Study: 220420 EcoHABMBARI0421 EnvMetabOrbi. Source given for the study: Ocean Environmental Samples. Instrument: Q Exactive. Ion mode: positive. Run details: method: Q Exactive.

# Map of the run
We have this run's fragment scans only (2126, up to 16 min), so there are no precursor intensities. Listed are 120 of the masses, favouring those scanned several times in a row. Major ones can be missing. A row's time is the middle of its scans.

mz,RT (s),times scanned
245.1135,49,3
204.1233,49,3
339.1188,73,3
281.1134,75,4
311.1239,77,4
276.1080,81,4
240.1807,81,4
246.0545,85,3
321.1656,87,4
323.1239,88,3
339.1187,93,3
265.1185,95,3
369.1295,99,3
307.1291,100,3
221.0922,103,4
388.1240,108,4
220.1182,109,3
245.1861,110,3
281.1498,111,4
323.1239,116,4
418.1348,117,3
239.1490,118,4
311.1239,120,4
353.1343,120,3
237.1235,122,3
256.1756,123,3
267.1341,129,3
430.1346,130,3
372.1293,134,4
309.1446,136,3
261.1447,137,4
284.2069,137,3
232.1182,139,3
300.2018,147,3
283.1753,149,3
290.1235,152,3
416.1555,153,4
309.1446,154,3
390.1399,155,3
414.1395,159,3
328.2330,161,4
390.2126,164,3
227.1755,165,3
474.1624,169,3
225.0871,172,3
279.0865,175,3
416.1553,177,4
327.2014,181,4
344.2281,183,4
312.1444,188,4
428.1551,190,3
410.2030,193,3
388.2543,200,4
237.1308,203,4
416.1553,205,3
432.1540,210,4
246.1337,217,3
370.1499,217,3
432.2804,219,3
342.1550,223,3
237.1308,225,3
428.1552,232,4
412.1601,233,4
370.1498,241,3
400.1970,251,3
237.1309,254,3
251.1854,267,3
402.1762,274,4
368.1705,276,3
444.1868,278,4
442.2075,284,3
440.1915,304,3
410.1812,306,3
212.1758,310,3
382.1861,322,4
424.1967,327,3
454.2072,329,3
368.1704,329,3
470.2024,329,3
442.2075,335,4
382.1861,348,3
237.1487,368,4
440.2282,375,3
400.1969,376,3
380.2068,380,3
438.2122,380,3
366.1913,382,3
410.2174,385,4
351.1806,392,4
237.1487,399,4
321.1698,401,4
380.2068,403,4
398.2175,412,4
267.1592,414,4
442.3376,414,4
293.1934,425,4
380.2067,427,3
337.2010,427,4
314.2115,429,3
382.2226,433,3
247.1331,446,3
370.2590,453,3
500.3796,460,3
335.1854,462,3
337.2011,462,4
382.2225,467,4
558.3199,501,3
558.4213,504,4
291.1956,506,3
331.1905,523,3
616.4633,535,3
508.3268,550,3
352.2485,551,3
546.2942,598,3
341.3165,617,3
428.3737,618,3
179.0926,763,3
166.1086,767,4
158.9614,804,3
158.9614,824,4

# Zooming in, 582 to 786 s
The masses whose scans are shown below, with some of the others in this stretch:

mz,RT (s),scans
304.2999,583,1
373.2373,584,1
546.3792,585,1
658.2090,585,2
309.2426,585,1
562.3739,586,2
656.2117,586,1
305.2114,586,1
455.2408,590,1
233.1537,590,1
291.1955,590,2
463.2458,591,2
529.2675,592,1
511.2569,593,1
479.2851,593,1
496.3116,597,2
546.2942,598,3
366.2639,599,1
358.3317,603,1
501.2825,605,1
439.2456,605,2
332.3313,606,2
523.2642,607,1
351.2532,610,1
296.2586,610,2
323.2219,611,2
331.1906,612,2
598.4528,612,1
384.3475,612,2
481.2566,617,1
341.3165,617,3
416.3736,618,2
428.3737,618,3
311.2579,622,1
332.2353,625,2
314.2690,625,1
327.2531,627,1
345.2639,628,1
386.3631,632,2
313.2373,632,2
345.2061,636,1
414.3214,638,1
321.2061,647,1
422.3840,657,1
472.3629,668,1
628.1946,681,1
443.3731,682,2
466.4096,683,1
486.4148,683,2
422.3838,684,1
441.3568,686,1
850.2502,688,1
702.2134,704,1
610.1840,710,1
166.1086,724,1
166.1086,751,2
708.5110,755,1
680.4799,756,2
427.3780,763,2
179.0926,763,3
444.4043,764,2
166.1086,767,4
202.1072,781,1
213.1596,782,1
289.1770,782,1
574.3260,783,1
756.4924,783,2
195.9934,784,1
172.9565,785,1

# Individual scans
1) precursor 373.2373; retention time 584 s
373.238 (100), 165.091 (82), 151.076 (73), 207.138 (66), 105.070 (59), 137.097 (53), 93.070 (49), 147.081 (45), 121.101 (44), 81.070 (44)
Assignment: Ion formula C23H33O4+; adduct and structure open. Estimated probability 0.99.
Peaks: 81.070 = C6H9+; 93.070 = C7H9+; 105.070 = C8H9+; 121.101 = C9H13+; 137.097 = C9H13O+; 147.081 = C10H11O+; 151.076 = C9H11O2+; 165.091 = C10H13O2+; 207.138 = C13H19O2+ loss of C10H14O2; 373.238 = C23H33O4+ precursor

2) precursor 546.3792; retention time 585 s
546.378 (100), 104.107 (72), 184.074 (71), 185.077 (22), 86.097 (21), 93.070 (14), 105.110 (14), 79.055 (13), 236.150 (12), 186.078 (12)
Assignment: Level 3: LDGTS 22:6 | C32H51NO6 | [M+H]+. The chain is known only by its carbons and double bonds.
Peaks: 79.055 = C6H7+; 93.070 = C7H9+; 236.150 = C10H22NO5+; 546.378 = C32H52NO6+ precursor

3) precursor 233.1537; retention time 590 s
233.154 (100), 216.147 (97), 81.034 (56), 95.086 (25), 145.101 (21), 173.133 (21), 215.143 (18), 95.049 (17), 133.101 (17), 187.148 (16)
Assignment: Ion formula C15H21O2+; adduct and structure open. Estimated probability 1.00.
Peaks: 81.034 = C5H5O+ loss of C10H16O; 95.049 = C6H7O+ loss of C9H14O; 95.086 = C7H11+ loss of C8H10O2; 133.101 = C10H13+ loss of C5H8O2; 145.101 = C11H13+ loss of C4H8O2; 173.133 = C13H17+ loss of C2H4O2; 187.148 = C14H19+ loss of CH2O2; 215.143 = C15H19O+ loss of H2O; 233.154 = C15H21O2+ precursor

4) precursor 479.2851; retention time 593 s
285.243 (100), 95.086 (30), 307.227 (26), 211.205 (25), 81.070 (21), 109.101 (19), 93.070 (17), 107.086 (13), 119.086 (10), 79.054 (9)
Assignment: Ion C23H43O10+, likely [M+H]+ of C23H42O10; structure open. Estimated probability 0.98.
Peaks: 79.054 = C6H7+; 81.070 = C6H9+; 93.070 = C7H9+; 95.086 = C7H11+; 107.086 = C8H11+; 109.101 = C8H13+; 119.086 = C9H11+; 211.205 = C14H27O+; 285.243 = C17H33O3+ loss of C6H10O7

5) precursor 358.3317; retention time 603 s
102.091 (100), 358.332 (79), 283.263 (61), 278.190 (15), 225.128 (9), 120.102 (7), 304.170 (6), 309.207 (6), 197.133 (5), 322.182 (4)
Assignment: Ion formula C21H44NO3+; adduct and structure open. Estimated probability 1.00.
Peaks: 283.263 = C18H35O2+ loss of C3H9NO; 358.332 = C21H44NO3+ precursor

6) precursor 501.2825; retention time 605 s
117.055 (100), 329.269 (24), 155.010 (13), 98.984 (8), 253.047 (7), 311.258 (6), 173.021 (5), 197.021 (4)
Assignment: A weak lead: LPG 16:0;O, C22H45O10P, [M+H]+. Estimated probability 0.63.
Peaks: 98.984 = H4O4P+; 117.055 = C5H9O3+; 155.010 = C3H8O5P+; 173.021 = C3H10O6P+; 197.021 = C5H10O6P+; 253.047 = C8H14O7P+; 311.258 = C19H35O3+; 329.269 = C19H37O4+ loss of C3H9O6P

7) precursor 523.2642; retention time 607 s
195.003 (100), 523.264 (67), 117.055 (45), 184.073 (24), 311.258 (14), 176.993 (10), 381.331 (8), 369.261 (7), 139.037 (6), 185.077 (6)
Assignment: Comes out with scan 6, and the two masses fit one molecule, C22H45O10P, as [M+H]+ there and [M+Na]+ here. That would make the ion C22H45NaO10P+.
Peaks: 117.055 = C5H9O3+; 139.037 = C5H8NaO3+; 176.993 = C3H7NaO5P+; 195.003 = C3H9NaO6P+; 311.258 = C19H35O3+; 369.261 = C19H38NaO5+ loss of C3H7O5P; 523.264 = C22H45NaO10P+ precursor

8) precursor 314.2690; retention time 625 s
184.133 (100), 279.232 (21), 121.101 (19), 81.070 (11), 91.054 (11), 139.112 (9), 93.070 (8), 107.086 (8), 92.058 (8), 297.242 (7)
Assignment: Ion formula C18H36NO3+; adduct and structure open. Estimated probability 1.00. Class: Fatty Acyls.
Peaks: 81.070 = C6H9+; 91.054 = C7H7+; 93.070 = C7H9+; 107.086 = C8H11+; 121.101 = C9H13+; 139.112 = C9H15O+ loss of C9H21NO2; 184.133 = C10H18NO2+ loss of C8H18O; 279.232 = C18H31O2+ loss of H2O + NH3; 297.242 = C18H33O3+ loss of NH3

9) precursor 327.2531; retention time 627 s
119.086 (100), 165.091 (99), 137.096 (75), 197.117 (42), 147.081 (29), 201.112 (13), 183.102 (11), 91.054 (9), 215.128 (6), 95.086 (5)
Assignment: Ion formula C19H35O4+; adduct and structure open. Estimated probability 0.98.
Peaks: 91.054 = C7H7+; 95.086 = C7H11+; 119.086 = C9H11+; 137.096 = C9H13O+ loss of C10H22O3; 147.081 = C10H11O+; 165.091 = C10H13O2+; 183.102 = C10H15O3+ loss of C9H20O; 197.117 = C11H17O3+ loss of C8H18O; 201.112 = C10H17O4+ loss of C9H18; 215.128 = C11H19O4+ loss of C8H16

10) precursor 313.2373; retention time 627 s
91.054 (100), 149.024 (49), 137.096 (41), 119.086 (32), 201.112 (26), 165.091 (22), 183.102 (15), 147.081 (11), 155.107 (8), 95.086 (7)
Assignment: Ion C18H33O4+, likely [M+H]+ of C18H32O4; structure open. Estimated probability 0.92.
Peaks: 91.054 = C7H7+; 95.086 = C7H11+; 119.086 = C9H11+; 137.096 = C9H13O+ loss of C9H20O3; 147.081 = C10H11O+; 155.107 = C9H15O2+ loss of C9H18O2; 165.091 = C10H13O2+; 183.102 = C10H15O3+ loss of C8H18O; 201.112 = C10H17O4+ loss of C8H16

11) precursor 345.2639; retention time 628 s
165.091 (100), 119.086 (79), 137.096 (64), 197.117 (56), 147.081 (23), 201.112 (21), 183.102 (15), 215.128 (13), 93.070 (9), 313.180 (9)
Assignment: Ion C19H37O5+, likely [M+H]+ of C19H36O5; structure open. Estimated probability 0.98.
Peaks: 93.070 = C7H9+; 119.086 = C9H11+; 137.096 = C9H13O+; 147.081 = C10H11O+; 165.091 = C10H13O2+; 183.102 = C10H15O3+; 201.112 = C10H17O4+ loss of C9H20O; 215.128 = C11H19O4+ loss of C8H18O

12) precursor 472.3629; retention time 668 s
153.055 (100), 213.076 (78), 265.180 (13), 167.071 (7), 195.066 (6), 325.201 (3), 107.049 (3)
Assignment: Best ion formula, uncertain: C26H50NO6+. A better scan would help confirm this. Estimated probability 0.71.
Peaks: 153.055 = C8H9O3+; 167.071 = C9H11O3+; 195.066 = C10H11O4+; 213.076 = C10H13O5+

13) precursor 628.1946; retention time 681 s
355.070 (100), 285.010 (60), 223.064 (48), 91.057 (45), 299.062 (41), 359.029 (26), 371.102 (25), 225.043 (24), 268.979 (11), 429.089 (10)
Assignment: Reads as siloxane background ion. Estimated probability 0.95.

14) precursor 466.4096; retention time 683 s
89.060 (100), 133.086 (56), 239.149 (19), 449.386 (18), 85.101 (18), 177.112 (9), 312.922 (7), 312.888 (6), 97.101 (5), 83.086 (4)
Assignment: Tentatively CCCCCCCCCCCCCCCOCCOCCOCCOCCOCCO or a related isomer (C25H52O6, [M+NH4]+). Estimated probability 0.52. Class: Organooxygen compounds.
Peaks: 85.101 = C6H13+; 97.101 = C7H13+; 239.149 = C10H23O6+

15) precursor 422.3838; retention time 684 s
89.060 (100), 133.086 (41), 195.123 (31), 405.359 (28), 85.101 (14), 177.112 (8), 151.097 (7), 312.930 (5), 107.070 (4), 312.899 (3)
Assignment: Tentatively 2-[2-[2-(2-pentadecoxyethoxy)ethoxy]ethoxy]ethanol, CCCCCCCCCCCCCCCOCCOCCOCCOCCO or a related isomer (C23H48O5, [M+NH4]+). Estimated probability 0.51.
Peaks: 85.101 = C6H13+; 151.097 = C6H15O4+; 195.123 = C8H19O5+; 405.359 = C23H49O5+ loss of NH3

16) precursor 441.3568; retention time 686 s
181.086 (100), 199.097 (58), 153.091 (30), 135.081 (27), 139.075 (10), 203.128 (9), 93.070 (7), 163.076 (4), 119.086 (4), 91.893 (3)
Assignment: Ion C26H49O5+, likely [M+H]+ of C26H48O5; structure open. Estimated probability 0.88.
Peaks: 93.070 = C7H9+; 135.081 = C9H11O+; 139.075 = C8H11O2+; 153.091 = C9H13O2+; 163.076 = C10H11O2+; 181.086 = C10H13O3+; 199.097 = C10H15O4+; 203.128 = C10H19O4+

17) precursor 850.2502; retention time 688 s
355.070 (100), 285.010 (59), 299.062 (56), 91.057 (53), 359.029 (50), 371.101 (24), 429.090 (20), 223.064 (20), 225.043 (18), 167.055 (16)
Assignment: Reads as siloxane background ion. Estimated probability 0.95.

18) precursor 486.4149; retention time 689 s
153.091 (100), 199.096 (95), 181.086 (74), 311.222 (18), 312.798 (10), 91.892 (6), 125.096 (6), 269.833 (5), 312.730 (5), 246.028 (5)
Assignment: Ion formula C28H56NO5+; adduct and structure open. A better scan would help confirm this. Estimated probability 0.94.
Peaks: 125.096 = C8H13O+; 153.091 = C9H13O2+; 181.086 = C10H13O3+; 199.096 = C10H15O4+

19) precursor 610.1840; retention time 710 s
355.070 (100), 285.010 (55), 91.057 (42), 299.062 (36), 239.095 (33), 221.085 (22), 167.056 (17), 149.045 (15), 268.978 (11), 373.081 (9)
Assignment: Reads as siloxane background ion. Estimated probability 0.95.

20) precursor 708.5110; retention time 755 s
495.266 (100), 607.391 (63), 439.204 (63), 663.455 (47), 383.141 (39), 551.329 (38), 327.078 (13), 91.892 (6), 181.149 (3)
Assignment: Formula candidates: C44H71NO4P+, score 0.12. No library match.

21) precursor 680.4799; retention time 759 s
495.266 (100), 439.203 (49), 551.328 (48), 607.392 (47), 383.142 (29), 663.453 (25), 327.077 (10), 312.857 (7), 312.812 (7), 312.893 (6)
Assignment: [M+NH4]+ of C42H63O4P, probably Tris(2,4-di-tert-butylphenyl)phosphate, CC(C)(C)c1ccc(OP(=O)(Oc2ccc(C(C)(C)C)cc2C(C)(C)C)Oc2ccc(C(C)(C)C)cc2C(C)(C)C)c(C(C)(C)C)c1. Estimated probability 0.83.
Candidates for C42H63O4P [M+NH4]+, with the chance of each: Tris(2,4-di-tert-butylphenyl)phosphate, CC(C)(C)c1ccc(OP(=O)(Oc2ccc(C(C)(C)C)cc2C(C)(C)C)Oc2ccc(C(C)(C)C)cc2C(C)(C)C)c(C(C)(C)C)c1, p=0.83; none of these, p=0.17
Peaks: 383.142 = C22H24O4P+; 439.203 = C26H32O4P+; 495.266 = C30H40O4P+ loss of C12H27N; 551.328 = C34H48O4P+ loss of C8H19N; 607.392 = C38H56O4P+ loss of C4H11N; 663.453 = C42H64O4P+ loss of NH3

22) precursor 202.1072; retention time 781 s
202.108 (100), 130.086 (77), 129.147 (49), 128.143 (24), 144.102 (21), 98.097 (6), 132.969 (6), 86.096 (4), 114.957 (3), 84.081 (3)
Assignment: Best ion formula, uncertain: C9H16NO4+. This spectrum alone may not be enough to confirm it. Estimated probability 0.74.
Peaks: 84.081 = C5H10N+ loss of C4H6O4; 86.096 = C5H12N+ loss of C4H4O4; 98.097 = C6H12N+ loss of C3H4O4; 130.086 = C6H12NO2+ loss of C3H4O2; 144.102 = C7H14NO2+ loss of C2H2O2; 202.108 = C9H16NO4+ precursor

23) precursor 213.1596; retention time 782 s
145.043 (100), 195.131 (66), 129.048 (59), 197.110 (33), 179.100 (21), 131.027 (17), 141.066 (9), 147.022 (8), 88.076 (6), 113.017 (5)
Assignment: By mass alone: 141.066 C6H9N2O2+, 88.076 C4H10NO+. No confident formula. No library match.

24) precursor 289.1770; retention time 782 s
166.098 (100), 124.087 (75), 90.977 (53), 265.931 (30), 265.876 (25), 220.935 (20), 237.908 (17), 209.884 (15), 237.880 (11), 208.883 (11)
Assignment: By mass alone: 166.098 C8H12N3O+, 124.087 C6H10N3+. No confident formula. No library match.

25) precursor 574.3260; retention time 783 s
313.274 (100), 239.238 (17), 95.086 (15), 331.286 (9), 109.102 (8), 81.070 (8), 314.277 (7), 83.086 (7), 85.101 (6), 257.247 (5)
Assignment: A weak lead: SQMG 16:0, C25H48O11S, [M+NH4]+. Estimated probability 0.58.
Peaks: 81.070 = C6H9+; 83.086 = C6H11+; 85.101 = C6H13+; 95.086 = C7H11+; 109.102 = C8H13+; 239.238 = C16H31O+; 313.274 = C19H37O3+

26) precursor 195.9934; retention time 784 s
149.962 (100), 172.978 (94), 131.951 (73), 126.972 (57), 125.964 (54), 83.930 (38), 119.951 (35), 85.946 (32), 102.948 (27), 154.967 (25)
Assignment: Reads as inorganic or metal-containing ion. Estimated probability 0.80.

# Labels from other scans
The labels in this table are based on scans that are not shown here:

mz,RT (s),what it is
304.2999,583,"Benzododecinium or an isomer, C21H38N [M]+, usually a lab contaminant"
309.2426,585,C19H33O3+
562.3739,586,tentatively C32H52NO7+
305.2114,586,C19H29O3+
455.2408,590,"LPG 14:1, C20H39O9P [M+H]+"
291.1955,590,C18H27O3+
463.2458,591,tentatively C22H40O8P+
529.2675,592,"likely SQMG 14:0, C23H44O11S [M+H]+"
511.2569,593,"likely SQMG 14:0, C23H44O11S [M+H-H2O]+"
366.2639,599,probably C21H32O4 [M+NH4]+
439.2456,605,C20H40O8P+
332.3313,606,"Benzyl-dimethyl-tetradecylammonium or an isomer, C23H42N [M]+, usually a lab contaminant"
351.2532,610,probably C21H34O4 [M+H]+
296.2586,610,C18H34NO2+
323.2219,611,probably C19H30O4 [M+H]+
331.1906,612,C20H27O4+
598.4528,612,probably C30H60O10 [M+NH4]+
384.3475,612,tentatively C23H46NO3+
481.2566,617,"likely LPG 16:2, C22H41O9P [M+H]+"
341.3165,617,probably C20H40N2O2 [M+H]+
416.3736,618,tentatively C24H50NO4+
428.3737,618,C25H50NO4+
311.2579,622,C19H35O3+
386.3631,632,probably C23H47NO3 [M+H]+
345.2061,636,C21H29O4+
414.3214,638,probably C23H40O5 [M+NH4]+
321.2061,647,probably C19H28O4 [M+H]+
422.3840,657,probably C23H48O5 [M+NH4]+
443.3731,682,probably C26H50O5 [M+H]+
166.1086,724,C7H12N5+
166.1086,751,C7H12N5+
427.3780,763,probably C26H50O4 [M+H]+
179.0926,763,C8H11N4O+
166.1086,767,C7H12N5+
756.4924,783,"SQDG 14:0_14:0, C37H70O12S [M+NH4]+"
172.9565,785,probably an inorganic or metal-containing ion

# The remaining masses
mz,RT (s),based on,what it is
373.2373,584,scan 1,C23H33O4+
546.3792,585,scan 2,"LDGTS 22:6, C32H51NO6 [M+H]+"
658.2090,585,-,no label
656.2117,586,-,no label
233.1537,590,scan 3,C15H21O2+
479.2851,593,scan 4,probably C23H42O10 [M+H]+
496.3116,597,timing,probably [M+NH4]+ of the molecule that gives 479.2851 (C23H42O10)
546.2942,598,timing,probably [M+NH4]+ of the molecule that gives 511.2569 (likely SQMG 14:0)
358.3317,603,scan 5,C21H44NO3+
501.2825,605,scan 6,"tentatively LPG 16:0;O, C22H45O10P [M+H]+"
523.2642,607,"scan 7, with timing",probably [M+Na]+ of the molecule that gives 501.2825 (tentatively LPG 16:0;O)
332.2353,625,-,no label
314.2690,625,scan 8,C18H36NO3+
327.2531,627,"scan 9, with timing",probably [M+H-H2O]+ of the molecule that gives 345.2639 (C19H36O5)
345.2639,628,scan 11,probably C19H36O5 [M+H]+
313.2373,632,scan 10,probably C18H32O4 [M+H]+
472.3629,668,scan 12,tentatively C26H50NO6+
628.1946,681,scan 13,probably a siloxane background ion
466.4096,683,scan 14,"tentatively CCCCCCCCCCCCCCCOCCOCCOCCOCCOCCO or an isomer, C25H52O6 [M+NH4]+, usually a lab contaminant"
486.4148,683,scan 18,probably C28H56NO5+
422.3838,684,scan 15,"tentatively 2-[2-[2-(2-pentadecoxyethoxy)ethoxy]ethoxy]ethanol or an isomer, C23H48O5 [M+NH4]+, usually a lab contaminant"
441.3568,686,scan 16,probably C26H48O5 [M+H]+
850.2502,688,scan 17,probably a siloxane background ion
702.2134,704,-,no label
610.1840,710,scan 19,probably a siloxane background ion
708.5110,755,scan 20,no label
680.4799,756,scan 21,"likely Tris(2,4-di-tert-butylphenyl)phosphate, C42H63O4P [M+NH4]+, usually a lab contaminant"
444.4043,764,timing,probably [M+NH4]+ of the molecule that gives 427.3780 (C26H50O4)
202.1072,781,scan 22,tentatively C9H16NO4+
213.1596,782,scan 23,no label
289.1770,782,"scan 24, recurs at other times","no label (perhaps background, or a peak's tail)"
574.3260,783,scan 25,"tentatively SQMG 16:0, C25H48O11S [M+NH4]+"
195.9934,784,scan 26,probably an inorganic or metal-containing ion

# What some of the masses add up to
- At 593 s, 2 masses probably come from one molecule, likely SQMG 14:0 (C23H44O11S): 511.2569 [M+H-H2O]+ and 546.2942 [M+NH4]+.
- At 593 s, 2 masses probably come from one molecule, C23H42O10: 479.2851 [M+H]+ and 496.3116 [M+NH4]+.
- At 605 s, 2 masses probably come from one molecule, tentatively LPG 16:0;O (C22H45O10P): 501.2825 [M+H]+ and 523.2642 [M+Na]+.
- At 628 s, 2 masses probably come from one molecule, C19H36O5: 345.2639 [M+H]+ and 327.2531 [M+H-H2O]+.
- At 763 s, 2 masses probably come from one molecule, C26H50O4: 427.3780 [M+H]+ and 444.4043 [M+NH4]+.